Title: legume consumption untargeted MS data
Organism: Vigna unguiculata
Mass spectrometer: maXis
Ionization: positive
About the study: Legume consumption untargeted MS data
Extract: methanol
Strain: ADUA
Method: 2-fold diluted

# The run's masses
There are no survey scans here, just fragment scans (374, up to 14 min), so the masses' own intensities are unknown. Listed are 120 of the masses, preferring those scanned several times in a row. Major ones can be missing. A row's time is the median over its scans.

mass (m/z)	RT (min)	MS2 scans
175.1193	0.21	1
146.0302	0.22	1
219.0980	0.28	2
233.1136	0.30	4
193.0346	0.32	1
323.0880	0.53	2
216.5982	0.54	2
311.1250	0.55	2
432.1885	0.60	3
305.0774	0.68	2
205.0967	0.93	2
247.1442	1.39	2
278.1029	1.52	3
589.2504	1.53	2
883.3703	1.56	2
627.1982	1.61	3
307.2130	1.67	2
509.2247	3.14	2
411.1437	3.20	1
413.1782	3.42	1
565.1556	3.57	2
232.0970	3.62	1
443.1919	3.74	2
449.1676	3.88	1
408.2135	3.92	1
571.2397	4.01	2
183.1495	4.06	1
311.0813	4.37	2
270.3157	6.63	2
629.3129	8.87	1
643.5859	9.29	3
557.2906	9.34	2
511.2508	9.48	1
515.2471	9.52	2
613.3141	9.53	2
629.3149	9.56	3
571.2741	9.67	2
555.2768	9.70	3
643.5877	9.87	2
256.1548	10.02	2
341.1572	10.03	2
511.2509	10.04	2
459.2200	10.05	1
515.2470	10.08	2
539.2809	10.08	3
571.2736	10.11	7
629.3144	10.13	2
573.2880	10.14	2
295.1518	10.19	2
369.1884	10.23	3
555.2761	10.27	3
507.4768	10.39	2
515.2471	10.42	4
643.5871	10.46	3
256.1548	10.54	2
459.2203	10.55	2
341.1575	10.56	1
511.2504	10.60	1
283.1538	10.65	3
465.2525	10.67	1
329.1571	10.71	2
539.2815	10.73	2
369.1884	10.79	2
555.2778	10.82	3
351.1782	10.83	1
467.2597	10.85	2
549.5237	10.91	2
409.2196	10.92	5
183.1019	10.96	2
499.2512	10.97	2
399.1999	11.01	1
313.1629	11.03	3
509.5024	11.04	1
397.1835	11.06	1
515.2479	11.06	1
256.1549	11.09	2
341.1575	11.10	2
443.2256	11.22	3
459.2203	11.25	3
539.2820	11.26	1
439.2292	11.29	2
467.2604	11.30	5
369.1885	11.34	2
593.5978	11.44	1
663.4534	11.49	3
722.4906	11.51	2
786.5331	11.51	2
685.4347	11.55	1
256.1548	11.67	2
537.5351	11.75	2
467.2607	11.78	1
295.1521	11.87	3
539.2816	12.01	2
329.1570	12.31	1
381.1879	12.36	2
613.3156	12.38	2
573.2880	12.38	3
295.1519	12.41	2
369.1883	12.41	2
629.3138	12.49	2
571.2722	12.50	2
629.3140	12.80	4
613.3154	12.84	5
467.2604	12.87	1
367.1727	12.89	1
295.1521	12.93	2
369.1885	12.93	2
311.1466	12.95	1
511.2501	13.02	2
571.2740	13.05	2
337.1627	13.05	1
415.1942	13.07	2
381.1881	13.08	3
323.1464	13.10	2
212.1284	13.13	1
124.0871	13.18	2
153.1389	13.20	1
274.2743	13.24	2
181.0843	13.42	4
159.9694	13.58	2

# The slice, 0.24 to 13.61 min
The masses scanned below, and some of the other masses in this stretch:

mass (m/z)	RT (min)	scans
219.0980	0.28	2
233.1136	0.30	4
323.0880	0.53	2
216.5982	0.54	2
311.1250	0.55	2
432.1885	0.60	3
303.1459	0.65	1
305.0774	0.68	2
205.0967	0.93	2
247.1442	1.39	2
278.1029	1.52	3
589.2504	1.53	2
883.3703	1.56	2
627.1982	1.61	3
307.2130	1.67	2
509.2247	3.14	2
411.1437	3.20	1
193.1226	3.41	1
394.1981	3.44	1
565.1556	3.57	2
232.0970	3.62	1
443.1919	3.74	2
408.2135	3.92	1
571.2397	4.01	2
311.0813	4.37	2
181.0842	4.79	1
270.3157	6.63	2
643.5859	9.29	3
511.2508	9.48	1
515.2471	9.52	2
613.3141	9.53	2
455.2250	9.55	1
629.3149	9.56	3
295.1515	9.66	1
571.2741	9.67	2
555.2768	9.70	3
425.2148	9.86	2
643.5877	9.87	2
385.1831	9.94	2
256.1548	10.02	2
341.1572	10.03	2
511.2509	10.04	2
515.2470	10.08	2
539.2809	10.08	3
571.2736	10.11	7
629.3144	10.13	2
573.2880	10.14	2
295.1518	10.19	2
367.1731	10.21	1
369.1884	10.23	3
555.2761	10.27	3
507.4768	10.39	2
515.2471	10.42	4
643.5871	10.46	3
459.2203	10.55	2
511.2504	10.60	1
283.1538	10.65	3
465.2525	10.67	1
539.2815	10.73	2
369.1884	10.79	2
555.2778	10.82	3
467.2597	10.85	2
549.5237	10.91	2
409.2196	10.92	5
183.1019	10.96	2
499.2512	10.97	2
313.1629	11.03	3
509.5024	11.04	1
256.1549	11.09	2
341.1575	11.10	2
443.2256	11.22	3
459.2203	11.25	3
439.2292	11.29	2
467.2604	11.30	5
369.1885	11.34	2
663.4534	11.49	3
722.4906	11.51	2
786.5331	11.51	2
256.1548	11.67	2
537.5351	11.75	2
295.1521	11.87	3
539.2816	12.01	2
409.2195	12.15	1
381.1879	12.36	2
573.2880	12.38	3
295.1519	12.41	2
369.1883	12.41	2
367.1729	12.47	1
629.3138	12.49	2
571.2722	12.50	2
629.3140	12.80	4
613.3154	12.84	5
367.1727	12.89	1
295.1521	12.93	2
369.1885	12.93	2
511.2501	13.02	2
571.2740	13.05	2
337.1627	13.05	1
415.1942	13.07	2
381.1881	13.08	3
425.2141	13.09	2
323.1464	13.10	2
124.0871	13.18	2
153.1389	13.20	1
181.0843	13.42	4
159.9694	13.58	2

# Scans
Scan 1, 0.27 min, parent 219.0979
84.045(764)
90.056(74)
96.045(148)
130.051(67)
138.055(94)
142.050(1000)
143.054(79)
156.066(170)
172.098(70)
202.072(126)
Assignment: Composition C8H15N2O5+; not identified further. (p = 1.00). Likely class: Carboxylic acids and derivatives.
Peak formulas, by exact mass: m/z 202.072 C8H12NO5+ (loss of NH3); m/z 156.066 C7H10NO3+ (loss of CH5NO2); m/z 142.050 C6H8NO3+ (loss of C2H7NO2); m/z 138.055 C7H8NO2+; m/z 130.051 C5H8NO3+ (loss of C3H7NO2); m/z 96.045 C5H6NO+; m/z 90.056 C3H8NO2+; m/z 84.045 C4H6NO+

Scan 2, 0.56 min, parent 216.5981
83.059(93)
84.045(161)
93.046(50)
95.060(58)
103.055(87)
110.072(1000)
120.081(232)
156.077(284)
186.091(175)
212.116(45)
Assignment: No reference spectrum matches. No confident formula.

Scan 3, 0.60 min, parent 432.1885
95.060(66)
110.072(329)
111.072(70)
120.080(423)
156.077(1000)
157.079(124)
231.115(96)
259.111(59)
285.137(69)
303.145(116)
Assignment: Tentatively NC(CCC(=O)O)C(=O)NC(Cc1ccccc1)C(=O)NC(Cc1cnc[nH]1)C(=O)O or a related isomer (C20H25N5O6, [M+H]+). (p = 0.64).
Peak formulas, by exact mass: m/z 303.145 C15H19N4O3+; m/z 231.115 C13H15N2O2+; m/z 156.077 C6H10N3O2+; m/z 120.080 C8H10N+; m/z 110.072 C5H8N3+; m/z 95.060 C5H7N2+

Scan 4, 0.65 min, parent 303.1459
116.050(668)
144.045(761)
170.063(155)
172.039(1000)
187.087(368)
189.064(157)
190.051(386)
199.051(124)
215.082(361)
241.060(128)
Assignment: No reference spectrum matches. Tentative formulas, best first: C15H19N4O3+ 0.18. Low-mass fragments fit 116.050 C8H6N+.

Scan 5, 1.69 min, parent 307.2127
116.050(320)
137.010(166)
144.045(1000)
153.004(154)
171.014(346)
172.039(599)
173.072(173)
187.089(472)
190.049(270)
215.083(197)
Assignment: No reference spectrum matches. No confident formula. Low-mass fragments fit 116.050 C8H6N+.

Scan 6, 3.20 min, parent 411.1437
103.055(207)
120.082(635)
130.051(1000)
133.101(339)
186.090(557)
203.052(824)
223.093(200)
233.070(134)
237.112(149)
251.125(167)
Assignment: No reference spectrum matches. Tentative formulas, best first: C15H27N2O9S+ 0.18. Low-mass fragments fit 130.051 C5H8NO3+, 120.082 C8H10N+, 103.055 C8H7+. Often a marker: 120.082 (phenylalanine immonium); isomers are possible.

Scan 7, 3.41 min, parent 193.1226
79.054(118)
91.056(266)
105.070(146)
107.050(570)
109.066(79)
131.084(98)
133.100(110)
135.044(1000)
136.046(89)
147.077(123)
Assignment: Ion C12H17O2+, likely [M+H]+ of C12H16O2; structure open. (p = 0.75).
Candidates for C12H16O2 [M+H]+, with the chance of each: Benzyl isovalerate, CC(C)CC(=O)OCc1ccccc1 0.13; other 0.87
Peak formulas, by exact mass: m/z 135.044 C8H7O2+ (loss of C4H10); m/z 109.066 C7H9O+ (loss of C5H8O); m/z 107.050 C7H7O+ (loss of C5H10O); m/z 105.070 C8H9+ (loss of C4H8O2); m/z 91.056 C7H7+; m/z 79.054 C6H7+

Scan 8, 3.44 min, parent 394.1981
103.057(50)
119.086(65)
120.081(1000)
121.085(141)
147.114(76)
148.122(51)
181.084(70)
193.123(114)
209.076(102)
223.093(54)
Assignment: Ion C19H28N3O6+, likely [M+H]+ of C19H27N3O6; structure open. (p = 0.82).
Peak formulas, by exact mass: m/z 193.123 C12H17O2+; m/z 147.114 C6H15N2O2+; m/z 120.081 C8H10N+; m/z 119.086 C9H11+

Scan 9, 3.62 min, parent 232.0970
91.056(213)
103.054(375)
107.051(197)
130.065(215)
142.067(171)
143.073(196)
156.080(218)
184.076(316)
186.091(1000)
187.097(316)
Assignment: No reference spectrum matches. No confident formula. Precursor loses CH2O2 to 186.091, C5H7NO3 to 103.054. Low-mass fragments fit 142.067 C10H8N+.

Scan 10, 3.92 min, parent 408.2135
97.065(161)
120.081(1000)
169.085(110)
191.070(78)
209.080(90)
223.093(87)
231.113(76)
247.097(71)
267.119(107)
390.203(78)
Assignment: Ion C20H30N3O6+, likely [M+H]+ of C20H29N3O6; structure open. (p = 0.78).
Candidates for C20H29N3O6 [M+H]+, with the chance of each: Glu-Phe-Leu, CC(C)CC(NC(=O)C(Cc1ccccc1)NC(=O)C(N)CCC(=O)O)C(=O)O 0.08; Phe-Glu-Leu, CC(C)CC(NC(=O)C(CCC(=O)O)NC(=O)C(N)Cc1ccccc1)C(=O)O 0.06; Phe-Leu-Glu, CC(C)CC(NC(=O)C(N)Cc1ccccc1)C(=O)NC(CCC(=O)O)C(=O)O 0.05; Phe-Glu-Ile, CCC(C)C(NC(=O)C(CCC(=O)O)NC(=O)C(N)Cc1ccccc1)C(=O)O 0.05; other 0.76
Peak formulas, by exact mass: m/z 390.203 C20H28N3O5+ (loss of H2O); m/z 247.097 C14H15O4+; m/z 231.113 C13H15N2O2+; m/z 191.070 C11H11O3+; m/z 120.081 C8H10N+; m/z 97.065 C6H9O+

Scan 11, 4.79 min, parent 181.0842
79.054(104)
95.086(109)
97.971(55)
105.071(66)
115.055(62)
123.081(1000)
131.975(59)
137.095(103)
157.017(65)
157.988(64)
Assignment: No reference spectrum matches. No confident formula.

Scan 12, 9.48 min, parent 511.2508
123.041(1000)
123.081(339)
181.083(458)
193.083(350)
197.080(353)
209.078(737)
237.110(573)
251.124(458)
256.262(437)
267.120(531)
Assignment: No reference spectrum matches. No confident formula.

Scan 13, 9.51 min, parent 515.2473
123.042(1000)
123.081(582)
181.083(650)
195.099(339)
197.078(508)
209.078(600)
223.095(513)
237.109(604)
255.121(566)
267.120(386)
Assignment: Tentative composition C21H35N6O9+. The call may need more than this one scan. (p = 0.64)

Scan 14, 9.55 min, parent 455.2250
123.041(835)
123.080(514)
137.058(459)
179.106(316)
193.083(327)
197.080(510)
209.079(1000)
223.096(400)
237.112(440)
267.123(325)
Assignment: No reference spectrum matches. Tentative formulas, best first: C21H36NaO9+ 0.10.

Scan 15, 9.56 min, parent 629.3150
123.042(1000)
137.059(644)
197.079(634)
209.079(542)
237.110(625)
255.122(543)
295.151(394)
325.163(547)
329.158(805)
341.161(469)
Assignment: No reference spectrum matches. Tentative formulas, best first: C29H50NaO13+ 0.11.

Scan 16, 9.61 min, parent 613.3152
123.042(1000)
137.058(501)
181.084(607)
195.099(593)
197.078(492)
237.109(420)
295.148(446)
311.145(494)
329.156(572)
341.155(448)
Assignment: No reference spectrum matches. Tentative formulas, best first: C36H46NaO7+ 0.08.

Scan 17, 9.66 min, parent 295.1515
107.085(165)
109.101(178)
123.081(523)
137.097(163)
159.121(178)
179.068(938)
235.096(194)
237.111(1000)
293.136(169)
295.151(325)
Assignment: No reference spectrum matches. No confident formula.

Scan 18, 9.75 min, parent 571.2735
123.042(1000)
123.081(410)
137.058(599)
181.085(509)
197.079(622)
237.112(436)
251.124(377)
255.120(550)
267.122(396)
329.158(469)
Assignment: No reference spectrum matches. No confident formula.

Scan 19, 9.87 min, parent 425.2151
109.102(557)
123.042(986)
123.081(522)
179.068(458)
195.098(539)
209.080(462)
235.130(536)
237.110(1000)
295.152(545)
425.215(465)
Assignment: Ion C20H34NaO8+, likely [M+Na]+ of C20H34O8; structure open. (p = 0.87).
Peak formulas, by exact mass: m/z 425.215 precursor; m/z 109.102 C8H13+

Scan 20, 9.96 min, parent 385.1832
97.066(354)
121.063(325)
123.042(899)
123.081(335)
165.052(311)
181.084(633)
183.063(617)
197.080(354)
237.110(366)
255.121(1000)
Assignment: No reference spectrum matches. Tentative formulas, best first: C17H30NaO8+ 0.10.

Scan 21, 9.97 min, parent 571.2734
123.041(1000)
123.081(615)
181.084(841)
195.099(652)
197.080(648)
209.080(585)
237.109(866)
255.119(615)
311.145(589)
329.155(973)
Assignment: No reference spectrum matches. Tentative formulas, best first: C26H44NaO12+ 0.14.

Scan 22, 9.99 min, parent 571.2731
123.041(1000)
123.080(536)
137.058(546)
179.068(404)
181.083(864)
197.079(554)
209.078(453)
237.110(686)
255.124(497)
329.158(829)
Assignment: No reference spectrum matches. Tentative formulas, best first: C26H44NaO12+ 0.12.

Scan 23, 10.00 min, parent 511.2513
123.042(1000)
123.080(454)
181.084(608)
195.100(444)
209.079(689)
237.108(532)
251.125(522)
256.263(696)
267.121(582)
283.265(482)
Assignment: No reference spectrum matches. No confident formula.

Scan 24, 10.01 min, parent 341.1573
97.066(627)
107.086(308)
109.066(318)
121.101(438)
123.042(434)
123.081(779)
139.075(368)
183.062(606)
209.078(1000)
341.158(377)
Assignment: Tentative composition C15H26NaO7+. The call may need more than this one scan. (p = 0.59).
Peak formulas, by exact mass: m/z 341.158 precursor; m/z 139.075 C8H11O2+; m/z 109.066 C7H9O+; m/z 107.086 C8H11+; m/z 97.066 C6H9O+

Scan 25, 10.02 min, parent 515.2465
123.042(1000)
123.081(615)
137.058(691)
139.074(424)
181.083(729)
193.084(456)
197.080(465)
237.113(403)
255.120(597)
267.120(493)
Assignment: Tentative composition C21H35N6O9+. The call may need more than this one scan. (p = 0.61)

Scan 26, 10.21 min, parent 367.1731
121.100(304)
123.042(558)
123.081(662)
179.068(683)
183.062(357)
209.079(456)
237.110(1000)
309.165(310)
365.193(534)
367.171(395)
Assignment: Tentative composition C17H28NaO7+. The call may need more than this one scan. (p = 0.70)

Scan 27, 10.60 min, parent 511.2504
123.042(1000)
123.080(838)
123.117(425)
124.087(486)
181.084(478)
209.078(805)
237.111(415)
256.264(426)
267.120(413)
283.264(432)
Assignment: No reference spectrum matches. No confident formula.

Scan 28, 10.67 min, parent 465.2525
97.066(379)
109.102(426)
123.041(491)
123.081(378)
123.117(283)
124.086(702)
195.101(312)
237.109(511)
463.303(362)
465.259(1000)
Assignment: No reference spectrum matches. No confident formula. Low-mass fragments fit 123.117 C9H15+, 109.102 C8H13+, 97.066 C6H9O+.

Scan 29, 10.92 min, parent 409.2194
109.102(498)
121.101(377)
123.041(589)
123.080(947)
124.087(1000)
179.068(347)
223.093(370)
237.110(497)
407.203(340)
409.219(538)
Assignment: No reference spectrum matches. Tentative formulas, best first: C20H34NaO7+ 0.10. Low-mass fragments fit 109.102 C8H13+.

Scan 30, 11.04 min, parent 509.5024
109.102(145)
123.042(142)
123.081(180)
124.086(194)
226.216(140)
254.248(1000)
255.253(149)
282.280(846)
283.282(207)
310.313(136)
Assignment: Ion C32H65N2O2+, likely [M+H]+ of C32H64N2O2; structure open. (p = 0.88). Likely class: Fatty Acyls.
Candidates for C32H64N2O2 [M+H]+, with the chance of each: N-[2-(tetradecanoylamino)ethyl]hexadecanamide, CCCCCCCCCCCCCCCC(=O)NCCNC(=O)CCCCCCCCCCCCC 0.50; other 0.50
Peak formulas, by exact mass: m/z 310.313 C20H40NO+; m/z 282.280 C18H36NO+; m/z 254.248 C16H32NO+; m/z 226.216 C14H28NO+; m/z 109.102 C8H13+

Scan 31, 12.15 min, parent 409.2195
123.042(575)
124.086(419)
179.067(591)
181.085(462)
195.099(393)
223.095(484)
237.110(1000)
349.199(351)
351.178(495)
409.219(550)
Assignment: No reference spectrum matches. Tentative formulas, best first: C20H34NaO7+ 0.09. Precursor loses C2H4O2 to 349.199.

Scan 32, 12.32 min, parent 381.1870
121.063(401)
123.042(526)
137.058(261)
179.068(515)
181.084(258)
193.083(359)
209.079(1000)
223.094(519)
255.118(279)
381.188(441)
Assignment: Tentative composition C18H30NaO7+. The call may need more than this one scan. (p = 0.69)

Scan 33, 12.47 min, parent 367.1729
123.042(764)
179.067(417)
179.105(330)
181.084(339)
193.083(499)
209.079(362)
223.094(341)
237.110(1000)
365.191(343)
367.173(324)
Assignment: Tentative composition C17H28NaO7+. The call may need more than this one scan. (p = 0.67).
Peak formulas, by exact mass: m/z 367.173 precursor; m/z 179.105 C9H16NaO2+

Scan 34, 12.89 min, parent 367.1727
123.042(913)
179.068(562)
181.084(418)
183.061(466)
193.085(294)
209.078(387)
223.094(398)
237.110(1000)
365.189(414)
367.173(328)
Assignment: Tentative composition C17H28NaO7+. The call may need more than this one scan. (p = 0.62)

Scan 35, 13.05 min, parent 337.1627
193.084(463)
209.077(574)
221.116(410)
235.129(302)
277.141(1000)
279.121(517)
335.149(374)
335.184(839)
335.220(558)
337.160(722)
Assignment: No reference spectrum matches. No confident formula. Precursor loses C2H4O2 to 277.141.

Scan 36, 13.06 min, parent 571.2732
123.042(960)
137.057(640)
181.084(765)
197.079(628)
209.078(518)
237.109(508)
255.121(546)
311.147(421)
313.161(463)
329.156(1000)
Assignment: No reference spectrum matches. Tentative formulas, best first: C26H44NaO12+ 0.12.

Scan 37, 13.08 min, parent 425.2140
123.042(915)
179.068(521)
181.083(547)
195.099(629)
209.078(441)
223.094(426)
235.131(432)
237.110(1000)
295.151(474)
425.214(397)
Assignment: Ion C20H34NaO8+, likely [M+Na]+ of C20H34O8; structure open. A better scan would help confirm this. (p = 0.86)

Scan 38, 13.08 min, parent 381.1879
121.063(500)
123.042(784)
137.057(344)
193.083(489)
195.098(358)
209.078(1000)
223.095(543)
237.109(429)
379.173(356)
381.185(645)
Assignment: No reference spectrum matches. No confident formula.

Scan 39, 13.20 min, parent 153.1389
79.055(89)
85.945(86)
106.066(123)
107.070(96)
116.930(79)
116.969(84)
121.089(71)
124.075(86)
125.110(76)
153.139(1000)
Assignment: Composition C9H17N2+; not identified further.

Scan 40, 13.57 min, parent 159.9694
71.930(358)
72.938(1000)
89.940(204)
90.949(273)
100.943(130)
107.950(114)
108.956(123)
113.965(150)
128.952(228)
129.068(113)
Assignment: Likely inorganic or metal-containing ion. (p = 0.80)

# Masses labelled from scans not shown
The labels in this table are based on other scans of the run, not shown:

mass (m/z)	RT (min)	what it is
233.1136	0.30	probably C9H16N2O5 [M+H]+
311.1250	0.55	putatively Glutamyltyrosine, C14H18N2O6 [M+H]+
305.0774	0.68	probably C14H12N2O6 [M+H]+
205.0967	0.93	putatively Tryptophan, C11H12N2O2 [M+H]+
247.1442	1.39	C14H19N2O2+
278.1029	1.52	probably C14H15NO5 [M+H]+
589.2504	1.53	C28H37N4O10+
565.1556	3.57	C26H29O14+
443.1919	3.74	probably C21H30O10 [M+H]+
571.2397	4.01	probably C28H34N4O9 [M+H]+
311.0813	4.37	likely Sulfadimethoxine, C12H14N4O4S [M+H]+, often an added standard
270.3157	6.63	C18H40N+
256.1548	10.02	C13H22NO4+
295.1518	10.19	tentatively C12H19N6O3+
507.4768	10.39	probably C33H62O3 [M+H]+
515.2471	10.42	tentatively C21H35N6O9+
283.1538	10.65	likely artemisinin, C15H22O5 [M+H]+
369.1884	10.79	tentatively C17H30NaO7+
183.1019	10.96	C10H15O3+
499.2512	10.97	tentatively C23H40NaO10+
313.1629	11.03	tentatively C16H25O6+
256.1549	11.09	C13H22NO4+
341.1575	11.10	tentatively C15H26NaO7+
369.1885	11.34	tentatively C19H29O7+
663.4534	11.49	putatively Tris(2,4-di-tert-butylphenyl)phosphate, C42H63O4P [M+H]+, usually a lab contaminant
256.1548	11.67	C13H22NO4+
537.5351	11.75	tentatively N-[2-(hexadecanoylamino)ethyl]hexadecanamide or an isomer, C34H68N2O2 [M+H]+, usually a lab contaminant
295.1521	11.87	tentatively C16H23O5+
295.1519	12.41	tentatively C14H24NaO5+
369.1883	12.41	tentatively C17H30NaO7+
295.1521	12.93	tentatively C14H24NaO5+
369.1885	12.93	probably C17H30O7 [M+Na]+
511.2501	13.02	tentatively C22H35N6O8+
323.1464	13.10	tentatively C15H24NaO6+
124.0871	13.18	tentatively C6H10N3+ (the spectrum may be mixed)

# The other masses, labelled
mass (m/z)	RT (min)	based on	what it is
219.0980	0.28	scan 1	C8H15N2O5+
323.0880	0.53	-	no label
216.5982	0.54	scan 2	no label
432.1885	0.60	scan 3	tentatively NC(CCC(=O)O)C(=O)NC(Cc1ccccc1)C(=O)NC(Cc1cnc[nH]1)C(=O)O or an isomer, C20H25N5O6 [M+H]+
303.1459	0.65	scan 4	no label
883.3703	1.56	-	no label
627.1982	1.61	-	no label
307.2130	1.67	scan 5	no label
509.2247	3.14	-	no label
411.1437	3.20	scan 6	no label
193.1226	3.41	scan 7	probably C12H16O2 [M+H]+
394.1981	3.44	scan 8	probably C19H27N3O6 [M+H]+
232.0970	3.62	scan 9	no label
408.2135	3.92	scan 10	probably C20H29N3O6 [M+H]+
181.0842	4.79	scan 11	no label
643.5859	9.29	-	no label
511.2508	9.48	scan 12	no label
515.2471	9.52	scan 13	tentatively C21H35N6O9+
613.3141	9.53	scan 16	no label
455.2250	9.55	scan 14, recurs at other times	no label (perhaps background, or a peak's tail)
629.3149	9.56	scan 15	no label
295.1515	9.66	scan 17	no label
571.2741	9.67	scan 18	no label
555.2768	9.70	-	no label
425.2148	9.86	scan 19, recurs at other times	probably C20H34O8 [M+Na]+ (perhaps background, or a peak's tail)
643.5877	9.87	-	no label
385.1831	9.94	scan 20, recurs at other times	no label (perhaps background, or a peak's tail)
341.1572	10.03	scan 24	tentatively C15H26NaO7+
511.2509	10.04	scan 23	no label
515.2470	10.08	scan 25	tentatively C21H35N6O9+
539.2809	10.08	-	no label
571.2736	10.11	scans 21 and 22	no label
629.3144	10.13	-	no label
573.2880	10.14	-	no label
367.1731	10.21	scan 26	tentatively C17H28NaO7+
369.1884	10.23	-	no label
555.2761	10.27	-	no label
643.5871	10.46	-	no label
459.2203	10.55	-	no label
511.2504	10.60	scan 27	no label
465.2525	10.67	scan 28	no label
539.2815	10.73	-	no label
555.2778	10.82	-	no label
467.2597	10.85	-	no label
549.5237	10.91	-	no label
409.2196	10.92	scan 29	no label
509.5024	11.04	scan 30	probably C32H64N2O2 [M+H]+
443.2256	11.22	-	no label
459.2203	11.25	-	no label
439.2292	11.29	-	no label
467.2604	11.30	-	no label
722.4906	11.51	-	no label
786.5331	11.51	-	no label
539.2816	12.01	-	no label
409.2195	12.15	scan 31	no label
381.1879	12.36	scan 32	tentatively C18H30NaO7+
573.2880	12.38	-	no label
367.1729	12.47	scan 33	tentatively C17H28NaO7+
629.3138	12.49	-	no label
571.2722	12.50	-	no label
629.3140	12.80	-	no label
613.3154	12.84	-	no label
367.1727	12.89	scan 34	tentatively C17H28NaO7+
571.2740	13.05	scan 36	no label
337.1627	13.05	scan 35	no label
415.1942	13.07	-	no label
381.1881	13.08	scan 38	no label
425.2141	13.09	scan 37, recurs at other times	probably C20H34O8 [M+Na]+ (perhaps background, or a peak's tail)
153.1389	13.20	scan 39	probably C9H17N2+
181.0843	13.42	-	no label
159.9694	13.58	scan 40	probably an inorganic or metal-containing ion